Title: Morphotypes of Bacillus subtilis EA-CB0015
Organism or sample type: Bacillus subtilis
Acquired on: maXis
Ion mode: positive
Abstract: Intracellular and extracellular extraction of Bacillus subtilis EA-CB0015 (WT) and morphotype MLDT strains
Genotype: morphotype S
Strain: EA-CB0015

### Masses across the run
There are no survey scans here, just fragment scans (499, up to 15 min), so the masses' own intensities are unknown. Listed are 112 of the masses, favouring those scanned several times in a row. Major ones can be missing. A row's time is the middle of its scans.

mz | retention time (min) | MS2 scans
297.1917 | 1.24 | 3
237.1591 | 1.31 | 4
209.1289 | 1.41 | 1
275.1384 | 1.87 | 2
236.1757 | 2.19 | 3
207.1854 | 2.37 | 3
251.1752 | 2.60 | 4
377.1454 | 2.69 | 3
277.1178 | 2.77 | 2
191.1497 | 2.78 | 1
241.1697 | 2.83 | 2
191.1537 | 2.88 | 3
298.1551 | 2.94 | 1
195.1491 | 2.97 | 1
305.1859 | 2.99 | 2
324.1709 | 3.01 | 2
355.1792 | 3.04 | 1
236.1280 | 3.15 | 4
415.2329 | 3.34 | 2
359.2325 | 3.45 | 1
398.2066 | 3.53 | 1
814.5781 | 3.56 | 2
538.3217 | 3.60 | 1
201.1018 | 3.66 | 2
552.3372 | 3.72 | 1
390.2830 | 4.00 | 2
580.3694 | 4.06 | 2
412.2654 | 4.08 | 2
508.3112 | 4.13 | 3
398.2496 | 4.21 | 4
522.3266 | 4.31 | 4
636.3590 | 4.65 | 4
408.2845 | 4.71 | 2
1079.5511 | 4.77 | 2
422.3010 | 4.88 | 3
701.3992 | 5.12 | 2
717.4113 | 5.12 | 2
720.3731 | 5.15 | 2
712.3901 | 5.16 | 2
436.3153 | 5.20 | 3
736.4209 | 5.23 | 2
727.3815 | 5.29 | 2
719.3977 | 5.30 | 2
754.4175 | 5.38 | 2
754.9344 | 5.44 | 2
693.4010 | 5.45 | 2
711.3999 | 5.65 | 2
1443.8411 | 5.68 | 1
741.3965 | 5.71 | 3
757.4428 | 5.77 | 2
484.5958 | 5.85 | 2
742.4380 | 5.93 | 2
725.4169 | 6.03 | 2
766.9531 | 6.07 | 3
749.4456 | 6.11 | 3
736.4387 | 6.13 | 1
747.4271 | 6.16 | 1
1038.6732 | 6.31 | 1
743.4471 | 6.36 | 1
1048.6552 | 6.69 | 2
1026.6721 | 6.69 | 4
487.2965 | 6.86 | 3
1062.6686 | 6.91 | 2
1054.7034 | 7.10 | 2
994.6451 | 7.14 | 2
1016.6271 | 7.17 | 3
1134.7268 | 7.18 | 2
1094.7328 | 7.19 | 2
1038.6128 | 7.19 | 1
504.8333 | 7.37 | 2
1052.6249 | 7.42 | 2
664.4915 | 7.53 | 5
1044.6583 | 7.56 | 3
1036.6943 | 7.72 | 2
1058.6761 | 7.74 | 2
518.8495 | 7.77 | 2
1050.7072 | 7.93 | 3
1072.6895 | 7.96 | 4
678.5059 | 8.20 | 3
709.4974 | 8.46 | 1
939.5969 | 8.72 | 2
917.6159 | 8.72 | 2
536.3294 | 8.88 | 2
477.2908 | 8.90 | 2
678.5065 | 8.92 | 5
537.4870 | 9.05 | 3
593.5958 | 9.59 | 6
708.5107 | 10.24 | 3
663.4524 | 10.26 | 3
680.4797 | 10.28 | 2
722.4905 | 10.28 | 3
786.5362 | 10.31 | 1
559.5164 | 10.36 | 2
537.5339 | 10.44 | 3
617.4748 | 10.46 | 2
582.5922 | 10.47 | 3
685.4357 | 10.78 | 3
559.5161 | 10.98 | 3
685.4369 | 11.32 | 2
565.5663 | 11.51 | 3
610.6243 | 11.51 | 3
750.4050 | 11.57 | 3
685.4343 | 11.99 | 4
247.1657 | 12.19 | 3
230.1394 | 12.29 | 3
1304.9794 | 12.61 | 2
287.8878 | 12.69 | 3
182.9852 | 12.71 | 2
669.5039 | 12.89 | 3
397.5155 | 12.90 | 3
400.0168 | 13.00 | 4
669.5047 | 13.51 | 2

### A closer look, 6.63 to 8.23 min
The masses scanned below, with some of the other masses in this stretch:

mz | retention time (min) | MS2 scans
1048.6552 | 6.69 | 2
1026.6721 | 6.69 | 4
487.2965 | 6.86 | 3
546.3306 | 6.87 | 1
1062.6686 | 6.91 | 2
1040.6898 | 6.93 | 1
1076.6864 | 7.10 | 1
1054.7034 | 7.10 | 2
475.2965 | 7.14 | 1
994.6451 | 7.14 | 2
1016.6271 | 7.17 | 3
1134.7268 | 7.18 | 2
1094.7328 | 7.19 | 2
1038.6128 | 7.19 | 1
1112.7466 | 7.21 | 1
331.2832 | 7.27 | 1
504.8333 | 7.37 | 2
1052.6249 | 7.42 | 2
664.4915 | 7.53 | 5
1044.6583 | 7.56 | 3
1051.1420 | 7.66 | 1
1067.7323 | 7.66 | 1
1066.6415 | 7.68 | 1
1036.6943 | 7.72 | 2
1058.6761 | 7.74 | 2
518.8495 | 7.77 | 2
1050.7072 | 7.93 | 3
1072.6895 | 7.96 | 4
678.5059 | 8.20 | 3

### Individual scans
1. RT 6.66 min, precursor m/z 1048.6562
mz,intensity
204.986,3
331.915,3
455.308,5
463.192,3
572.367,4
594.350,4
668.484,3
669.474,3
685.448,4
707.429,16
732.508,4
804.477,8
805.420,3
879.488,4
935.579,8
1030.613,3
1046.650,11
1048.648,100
Tentatively CC(C)CCCCCCCC(O)CC(=O)NC(CCC(=O)O)C(=O)NC(CC(C)C)C(=O)NC(CC(C)C)C(=O)NC(C(=O)NC(CC(=O)O)C(=O)NC(CC(C)C)C(=O)NC(CC(C)C)C(=O)O)C(C)C or a related isomer (C51H91N7O14, [M+Na]+). Confidence 0.50. Class: Carboxylic acids and derivatives. Another ion of the same compound would help confirm this.
Peak formulas, by exact mass:
- 805.420 = C38H62N4NaO13+
- 879.488 = C42H72N4NaO14+ (loss of C9H19N3)
- 1048.648 = C51H91N7NaO14+ precursor

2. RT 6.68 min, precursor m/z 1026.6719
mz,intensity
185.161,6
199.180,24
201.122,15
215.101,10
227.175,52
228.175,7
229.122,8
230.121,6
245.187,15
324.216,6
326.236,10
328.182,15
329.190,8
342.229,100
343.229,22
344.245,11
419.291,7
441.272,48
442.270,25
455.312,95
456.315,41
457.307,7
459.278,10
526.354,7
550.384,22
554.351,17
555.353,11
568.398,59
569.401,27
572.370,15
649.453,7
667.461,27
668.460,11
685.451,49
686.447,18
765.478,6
Comes out with scan 1, and the two masses fit one molecule, C51H91N7O14, as [M+Na]+ there and [M+H]+ here. Tentatively CC(C)CCCCCCCC(O)CC(=O)NC(CCC(=O)O)C(=O)NC(CC(C)C)C(=O)NC(CC(C)C)C(=O)NC(C(=O)NC(CC(=O)O)C(=O)NC(CC(C)C)C(=O)NC(CC(C)C)C(=O)O)C(C)C or a related isomer (C51H91N7O14, [M+H]+). Confidence 0.51.
Peak formulas, by exact mass:
- 215.101 = C4H15N4O6+
- 227.175 = C12H23N2O2+
- 228.175 = C16H22N+
- 245.187 = C12H25N2O3+
Possible structures for C51H91N7O14 [M+H]+ (probability):
- 0.31 CC(C)CCCCCCCC(O)CC(=O)NC(CCC(=O)O)C(=O)NC(CC(C)C)C(=O)NC(CC(C)C)C(=O)NC(C(=O)NC(CC(=O)O)C(=O)NC(CC(C)C)C(=O)NC(CC(C)C)C(=O)O)C(C)C
- 0.69 other

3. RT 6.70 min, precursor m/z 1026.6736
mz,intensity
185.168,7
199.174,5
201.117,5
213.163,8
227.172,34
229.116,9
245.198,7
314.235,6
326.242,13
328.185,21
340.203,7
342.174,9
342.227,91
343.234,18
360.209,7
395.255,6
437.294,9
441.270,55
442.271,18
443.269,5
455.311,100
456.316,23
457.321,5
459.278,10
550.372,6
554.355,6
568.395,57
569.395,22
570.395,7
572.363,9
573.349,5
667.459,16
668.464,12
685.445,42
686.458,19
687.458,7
Appears at about the same time as scan 1, and the two masses fit one molecule, C51H91N7O14, as [M+Na]+ there and [M+H]+ here. Tentatively CC(C)CCCCCCCC(O)CC(=O)NC(CCC(=O)O)C(=O)NC(CC(C)C)C(=O)NC(CC(C)C)C(=O)NC(C(=O)NC(CC(=O)O)C(=O)NC(CC(C)C)C(=O)NC(CC(C)C)C(=O)O)C(C)C or a related isomer (C51H91N7O14, [M+H]+). Confidence 0.51.
Peak formulas, by exact mass:
- 213.163 = C16H21+
- 229.116 = C5H17N4O6+
- 245.198 = C11H25N4O2+
- 340.203 = C20H26N3O2+
Possible structures for C51H91N7O14 [M+H]+ (probability):
- 0.31 CC(C)CCCCCCCC(O)CC(=O)NC(CCC(=O)O)C(=O)NC(CC(C)C)C(=O)NC(CC(C)C)C(=O)NC(C(=O)NC(CC(=O)O)C(=O)NC(CC(C)C)C(=O)NC(CC(C)C)C(=O)O)C(C)C
- 0.69 other

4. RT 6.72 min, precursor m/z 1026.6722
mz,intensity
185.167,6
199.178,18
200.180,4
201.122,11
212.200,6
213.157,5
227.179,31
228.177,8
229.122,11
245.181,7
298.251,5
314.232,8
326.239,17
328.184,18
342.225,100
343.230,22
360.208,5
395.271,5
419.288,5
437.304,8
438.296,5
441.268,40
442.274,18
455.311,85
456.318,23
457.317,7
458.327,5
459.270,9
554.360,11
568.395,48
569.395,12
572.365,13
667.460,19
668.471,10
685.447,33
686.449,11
Elutes with scan 1, and the two masses fit one molecule, C51H91N7O14, as [M+Na]+ there and [M+H]+ here. Tentatively CC(C)CCCCCCCC(O)CC(=O)NC(CCC(=O)O)C(=O)NC(CC(C)C)C(=O)NC(CC(C)C)C(=O)NC(C(=O)NC(CC(=O)O)C(=O)NC(CC(C)C)C(=O)NC(CC(C)C)C(=O)O)C(C)C or a related isomer (C51H91N7O14, [M+H]+). Confidence 0.51.
Peak formulas, by exact mass:
- 185.167 = C10H21N2O+
- 227.179 = C17H23+
- 228.177 = C16H22N+
- 326.239 = C12H32N5O5+
Possible structures for C51H91N7O14 [M+H]+ (probability):
- 0.31 CC(C)CCCCCCCC(O)CC(=O)NC(CCC(=O)O)C(=O)NC(CC(C)C)C(=O)NC(CC(C)C)C(=O)NC(C(=O)NC(CC(=O)O)C(=O)NC(CC(C)C)C(=O)NC(CC(C)C)C(=O)O)C(C)C
- 0.69 other

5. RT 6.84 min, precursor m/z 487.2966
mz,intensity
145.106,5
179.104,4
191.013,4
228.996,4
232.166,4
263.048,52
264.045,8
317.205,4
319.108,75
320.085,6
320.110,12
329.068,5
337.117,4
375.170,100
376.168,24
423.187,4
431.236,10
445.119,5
Tentatively CC(C)(C)c1cc2c(c(C(C)(C)C)c1)OP(=O)(O)Oc1c(cc(C(C)(C)C)cc1C(C)(C)C)C2 (C29H43O4P, [M+H]+). Confidence 0.52. Class: Organic phosphoric acids and derivatives.
Peak formulas, by exact mass:
- 319.108 = C17H20O4P+ (loss of C12H24)
- 375.170 = C21H28O4P+ (loss of C8H16)
- 431.236 = C25H36O4P+ (loss of C4H8)
Possible structures for C29H43O4P [M+H]+ (probability):
- 0.52 CC(C)(C)c1cc2c(c(C(C)(C)C)c1)OP(=O)(O)Oc1c(cc(C(C)(C)C)cc1C(C)(C)C)C2
- 0.04 CC(C)(C)c1ccc2c(C(C)(C)C)c1Cc1c(C(C)(C)C)ccc(c1C(C)(C)C)OP(=O)(O)O2
- 0.04 COP1(=O)Oc2c(cc(C(C)(C)C)cc2C(C)(C)C)-c2cc(C(C)(C)C)cc(C(C)(C)C)c2O1
- 0.04 CC(C)(C)c1cc2c(c(C(C)(C)C)c1)Cc1c(cc(C(C)(C)C)cc1C(C)(C)C)OP(=O)(O)O2
- 0.36 other

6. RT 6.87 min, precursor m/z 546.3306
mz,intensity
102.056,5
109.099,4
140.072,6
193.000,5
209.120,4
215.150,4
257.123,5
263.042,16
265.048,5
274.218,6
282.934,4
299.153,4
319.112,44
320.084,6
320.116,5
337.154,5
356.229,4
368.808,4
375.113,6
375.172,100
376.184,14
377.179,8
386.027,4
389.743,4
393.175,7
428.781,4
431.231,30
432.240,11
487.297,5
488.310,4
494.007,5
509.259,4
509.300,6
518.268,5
Small ions: 140.072 C7H10NO2+, 102.056 C4H8NO2+. No confident formula. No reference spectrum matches.

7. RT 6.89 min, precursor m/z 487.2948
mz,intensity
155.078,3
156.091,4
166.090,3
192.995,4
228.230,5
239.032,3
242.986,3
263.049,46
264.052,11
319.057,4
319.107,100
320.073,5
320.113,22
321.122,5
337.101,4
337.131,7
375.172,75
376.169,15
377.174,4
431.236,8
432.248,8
The ion is C29H44O4P+. This scan alone may not settle the call.

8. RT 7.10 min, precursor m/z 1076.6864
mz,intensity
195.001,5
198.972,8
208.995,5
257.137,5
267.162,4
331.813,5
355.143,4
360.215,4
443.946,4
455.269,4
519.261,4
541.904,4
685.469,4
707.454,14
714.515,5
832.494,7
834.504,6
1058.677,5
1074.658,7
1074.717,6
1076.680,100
Tentatively CCC(C)CCCCCCCCC(O)CC(=O)NC(CCC(=O)O)C(=O)NC(CC(C)C)C(=O)NC(CC(C)C)C(=O)NC(C(=O)NC(CC(=O)O)C(=O)NC(CC(C)C)C(=O)NC(CC(C)C)C(=O)O)C(C)C or a related isomer (C53H95N7O14, [M+Na]+). Another ion of the same compound would help confirm this. Confidence 0.52.
Peak formulas, by exact mass:
- 1058.677 = C53H93N7NaO13+ (loss of H2O)
- 1076.680 = C53H95N7NaO14+ precursor

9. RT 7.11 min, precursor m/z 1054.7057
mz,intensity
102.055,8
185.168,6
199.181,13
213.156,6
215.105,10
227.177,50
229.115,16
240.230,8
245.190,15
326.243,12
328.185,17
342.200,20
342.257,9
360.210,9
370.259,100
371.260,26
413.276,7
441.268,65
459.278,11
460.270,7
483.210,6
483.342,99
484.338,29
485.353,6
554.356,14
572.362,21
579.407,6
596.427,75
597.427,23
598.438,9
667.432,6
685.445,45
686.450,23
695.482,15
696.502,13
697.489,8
Comes out with scan 8, and the two masses fit one molecule, C53H95N7O14, as [M+Na]+ there and [M+H]+ here. So this ion is probably C53H96N7O14+.
Peak formulas, by exact mass:
- 102.055 = C4H8NO2+
- 199.181 = C11H23N2O+
- 227.177 = C12H23N2O2+
- 229.115 = C5H17N4O6+
- 245.190 = C17H25O+
- 342.257 = C21H32N3O+
Possible structures for C53H95N7O14 [M+H]+ (probability):
- 0.10 Gageostatin B, CCC(C)CC(C)CCCCCC(O)CC(=O)NC(CCC(=O)O)C(=O)NC(CC(C)C)C(=O)NC(CC(C)C)C(=O)NC(C(=O)NC(CC(=O)O)C(=O)NC(CC(C)C)C(=O)NC(CC(C)C)C(=O)O)C(C)C
- 0.09 CCC(C)CCCCCCCCC(O)CC(=O)NC(CCC(=O)O)C(=O)NC(CC(C)C)C(=O)NC(CC(C)C)C(=O)NC(C(=O)NC(CC(=O)O)C(=O)NC(CC(C)C)C(=O)NC(CC(C)C)C(=O)O)C(C)C
- 0.08 CC(C)CCCCCCCCCC(O)CC(=O)NC(CCC(=O)O)C(=O)NC(CC(C)C)C(=O)NC(CC(C)C)C(=O)NC(C(=O)NC(CC(=O)O)C(=O)NC(CC(C)C)C(=O)NC(CC(C)C)C(=O)O)C(C)C
- 0.73 other

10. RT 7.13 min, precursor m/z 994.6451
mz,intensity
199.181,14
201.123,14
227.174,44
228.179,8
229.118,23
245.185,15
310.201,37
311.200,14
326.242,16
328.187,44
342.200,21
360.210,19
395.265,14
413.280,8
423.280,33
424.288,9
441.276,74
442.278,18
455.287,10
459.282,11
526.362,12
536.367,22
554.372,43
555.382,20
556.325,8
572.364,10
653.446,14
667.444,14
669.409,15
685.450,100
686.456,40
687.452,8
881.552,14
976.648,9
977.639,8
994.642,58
Tentatively Lipopeptide NO, CC(C)CCCCCCC1CC(=O)NC(CCC(=O)O)C(=O)NC(CC(C)C)C(=O)NC(CC(C)C)C(=O)NC(C(C)C)C(=O)NC(CC(=O)O)C(=O)NC(CC(C)C)C(=O)NC(CC(C)C)C(=O)O1 or a related isomer (C50H87N7O13, [M+H]+). Confidence 0.53.
Peak formulas, by exact mass:
- 199.181 = C11H23N2O+
- 201.123 = C9H17N2O3+
- 229.118 = C10H17N2O4+
- 881.552 = C45H77N4O13+ (loss of C5H11N3)
- 994.642 = C50H88N7O13+ precursor
Possible structures for C50H87N7O13 [M+H]+ (probability):
- 0.07 Lipopeptide NO, CC(C)CCCCCCC1CC(=O)NC(CCC(=O)O)C(=O)NC(CC(C)C)C(=O)NC(CC(C)C)C(=O)NC(C(C)C)C(=O)NC(CC(=O)O)C(=O)NC(CC(C)C)C(=O)NC(CC(C)C)C(=O)O1
- 0.03 CCCCCCCCCC1CC(=O)NC(CCC(=O)O)C(=O)NC(CC(C)C)C(=O)NC(CC(C)C)C(=O)NC(C(C)C)C(=O)NC(CC(=O)O)C(=O)NC(CC(C)C)C(=O)NC(CC(C)C)C(=O)O1
- 0.90 other

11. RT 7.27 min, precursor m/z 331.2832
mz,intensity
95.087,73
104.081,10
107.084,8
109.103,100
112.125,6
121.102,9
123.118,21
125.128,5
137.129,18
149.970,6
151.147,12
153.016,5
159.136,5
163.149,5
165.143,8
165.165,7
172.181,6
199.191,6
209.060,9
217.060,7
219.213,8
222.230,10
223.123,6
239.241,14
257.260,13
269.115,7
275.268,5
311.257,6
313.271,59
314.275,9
Ion C19H39O4+, likely [M+H]+ of C19H38O4; structure open. Confidence 0.90.
Peak formulas, by exact mass:
- 95.087 = C7H11+
- 109.103 = C8H13+
- 121.102 = C9H13+
- 123.118 = C9H15+
- 163.149 = C12H19+
- 165.165 = C12H21+
- 219.213 = C16H27+

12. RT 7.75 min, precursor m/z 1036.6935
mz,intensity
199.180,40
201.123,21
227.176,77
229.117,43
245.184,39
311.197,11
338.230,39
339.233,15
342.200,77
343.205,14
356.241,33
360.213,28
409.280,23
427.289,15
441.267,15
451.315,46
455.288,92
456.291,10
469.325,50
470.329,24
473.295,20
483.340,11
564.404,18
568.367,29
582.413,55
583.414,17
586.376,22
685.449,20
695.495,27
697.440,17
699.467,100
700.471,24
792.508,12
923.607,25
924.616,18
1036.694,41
Ion C53H94N7O13+, likely [M+H]+ of C53H93N7O13; structure open. Confidence 0.91.
Peak formulas, by exact mass:
- 227.176 = C12H23N2O2+
- 1036.694 = C53H94N7O13+ precursor

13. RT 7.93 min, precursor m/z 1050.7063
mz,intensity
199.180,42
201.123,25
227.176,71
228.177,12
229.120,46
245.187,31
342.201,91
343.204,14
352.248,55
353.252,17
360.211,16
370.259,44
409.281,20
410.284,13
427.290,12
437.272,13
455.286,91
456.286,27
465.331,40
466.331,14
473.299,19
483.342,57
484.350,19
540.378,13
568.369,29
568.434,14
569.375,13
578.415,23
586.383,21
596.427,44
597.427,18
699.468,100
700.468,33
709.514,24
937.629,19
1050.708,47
Ion C54H96N7O13+, likely [M+H]+ of C54H95N7O13; structure open. Confidence 0.98.
Peak formulas, by exact mass:
- 199.180 = C11H23N2O+
- 201.123 = C9H17N2O3+
- 227.176 = C12H23N2O2+
- 245.187 = C12H25N2O3+
- 1050.708 = C54H96N7O13+ precursor

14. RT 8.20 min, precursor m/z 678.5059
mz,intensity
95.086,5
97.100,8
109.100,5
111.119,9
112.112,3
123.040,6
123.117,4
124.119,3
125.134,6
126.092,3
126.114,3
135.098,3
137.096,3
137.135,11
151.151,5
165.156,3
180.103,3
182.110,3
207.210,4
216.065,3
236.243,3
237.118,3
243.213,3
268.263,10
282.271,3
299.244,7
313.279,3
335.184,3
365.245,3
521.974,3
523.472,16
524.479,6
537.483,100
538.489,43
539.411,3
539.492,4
The ion is C36H73NO8P+. Confidence 0.97.
Peak formulas, by exact mass:
- 95.086 = C7H11+
- 97.100 = C7H13+
- 125.134 = C9H17+
- 207.210 = C15H27+
- 268.263 = C17H34NO+
- 523.472 = C33H63O4+ (loss of C3H10NO4P)

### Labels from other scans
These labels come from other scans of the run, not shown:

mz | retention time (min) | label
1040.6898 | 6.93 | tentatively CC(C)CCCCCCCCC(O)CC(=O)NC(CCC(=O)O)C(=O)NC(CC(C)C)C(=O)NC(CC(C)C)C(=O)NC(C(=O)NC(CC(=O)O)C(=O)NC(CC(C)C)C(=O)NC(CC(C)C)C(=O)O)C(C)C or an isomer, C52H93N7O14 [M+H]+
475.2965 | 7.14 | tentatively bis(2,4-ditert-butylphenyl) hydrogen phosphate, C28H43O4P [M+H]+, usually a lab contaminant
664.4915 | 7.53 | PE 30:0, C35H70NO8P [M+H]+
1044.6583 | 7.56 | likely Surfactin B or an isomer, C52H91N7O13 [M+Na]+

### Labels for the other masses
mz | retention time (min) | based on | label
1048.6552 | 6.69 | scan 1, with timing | probably [M+Na]+ of the molecule that gives 1026.6721 (C51H91N7O14)
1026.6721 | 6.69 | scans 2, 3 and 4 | tentatively CC(C)CCCCCCCC(O)CC(=O)NC(CCC(=O)O)C(=O)NC(CC(C)C)C(=O)NC(CC(C)C)C(=O)NC(C(=O)NC(CC(=O)O)C(=O)NC(CC(C)C)C(=O)NC(CC(C)C)C(=O)O)C(C)C or an isomer, C51H91N7O14 [M+H]+
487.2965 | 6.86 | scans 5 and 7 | tentatively CC(C)(C)c1cc2c(c(C(C)(C)C)c1)OP(=O)(O)Oc1c(cc(C(C)(C)C)cc1C(C)(C)C)C2, C29H43O4P [M+H]+, usually a lab contaminant
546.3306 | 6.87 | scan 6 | no label
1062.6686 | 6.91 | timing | probably [M+Na]+ of the molecule that gives 1040.6898 (C52H93N7O14)
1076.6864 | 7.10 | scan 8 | tentatively CCC(C)CCCCCCCCC(O)CC(=O)NC(CCC(=O)O)C(=O)NC(CC(C)C)C(=O)NC(CC(C)C)C(=O)NC(C(=O)NC(CC(=O)O)C(=O)NC(CC(C)C)C(=O)NC(CC(C)C)C(=O)O)C(C)C or an isomer, C53H95N7O14 [M+Na]+
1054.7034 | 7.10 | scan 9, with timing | probably [M+H]+ of the molecule that gives 1076.6864 (C53H95N7O14)
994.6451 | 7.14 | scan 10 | tentatively Lipopeptide NO or an isomer, C50H87N7O13 [M+H]+
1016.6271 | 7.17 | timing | probably [M+Na]+ of the molecule that gives 994.6451 (tentatively Lipopeptide NO or an isomer)
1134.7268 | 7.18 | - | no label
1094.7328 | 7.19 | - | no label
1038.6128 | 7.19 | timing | probably [M+2Na-H]+ of the molecule that gives 994.6451 (tentatively Lipopeptide NO or an isomer)
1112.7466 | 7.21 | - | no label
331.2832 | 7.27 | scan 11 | probably C19H38O4 [M+H]+
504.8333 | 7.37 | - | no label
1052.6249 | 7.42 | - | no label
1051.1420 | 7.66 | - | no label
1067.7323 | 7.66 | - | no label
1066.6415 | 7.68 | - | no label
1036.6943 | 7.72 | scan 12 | probably C53H93N7O13 [M+H]+
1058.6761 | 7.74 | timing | probably [M+Na]+ of the molecule that gives 1036.6943 (C53H93N7O13)
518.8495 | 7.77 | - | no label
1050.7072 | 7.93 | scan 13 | probably C54H95N7O13 [M+H]+
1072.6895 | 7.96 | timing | probably [M+Na]+ of the molecule that gives 1050.7072 (C54H95N7O13)
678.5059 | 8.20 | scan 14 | C36H73NO8P+

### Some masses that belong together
- At 6.69 min, 2 masses probably come from one molecule, tentatively CC(C)CCCCCCCC(O)CC(=O)NC(CCC(=O)O)C(=O)NC(CC(C)C)C(=O)NC(CC(C)C)C(=O)NC(C(=O)NC(CC(=O)O)C(=O)NC(CC(C)C)C(=O)NC(CC(C)C)C(=O)O)C(C)C or an isomer (C51H91N7O14): 1026.6721 [M+H]+ and 1048.6552 [M+Na]+.
- At 6.93 min, 2 masses probably come from one molecule, tentatively CC(C)CCCCCCCCC(O)CC(=O)NC(CCC(=O)O)C(=O)NC(CC(C)C)C(=O)NC(CC(C)C)C(=O)NC(C(=O)NC(CC(=O)O)C(=O)NC(CC(C)C)C(=O)NC(CC(C)C)C(=O)O)C(C)C or an isomer (C52H93N7O14): 1040.6898 [M+H]+ and 1062.6686 [M+Na]+.
- At 7.10 min, 2 masses probably come from one molecule, tentatively CCC(C)CCCCCCCCC(O)CC(=O)NC(CCC(=O)O)C(=O)NC(CC(C)C)C(=O)NC(CC(C)C)C(=O)NC(C(=O)NC(CC(=O)O)C(=O)NC(CC(C)C)C(=O)NC(CC(C)C)C(=O)O)C(C)C or an isomer (C53H95N7O14): 1076.6864 [M+Na]+ and 1054.7034 [M+H]+.
- At 7.14 min, 3 masses probably come from one molecule, tentatively Lipopeptide NO or an isomer (C50H87N7O13): 994.6451 [M+H]+, 1016.6271 [M+Na]+ and 1038.6128 [M+2Na-H]+.
- At 7.72 min, 2 masses probably come from one molecule, C53H93N7O13: 1036.6943 [M+H]+ and 1058.6761 [M+Na]+.
- At 7.93 min, 2 masses probably come from one molecule, C54H95N7O13: 1050.7072 [M+H]+ and 1072.6895 [M+Na]+.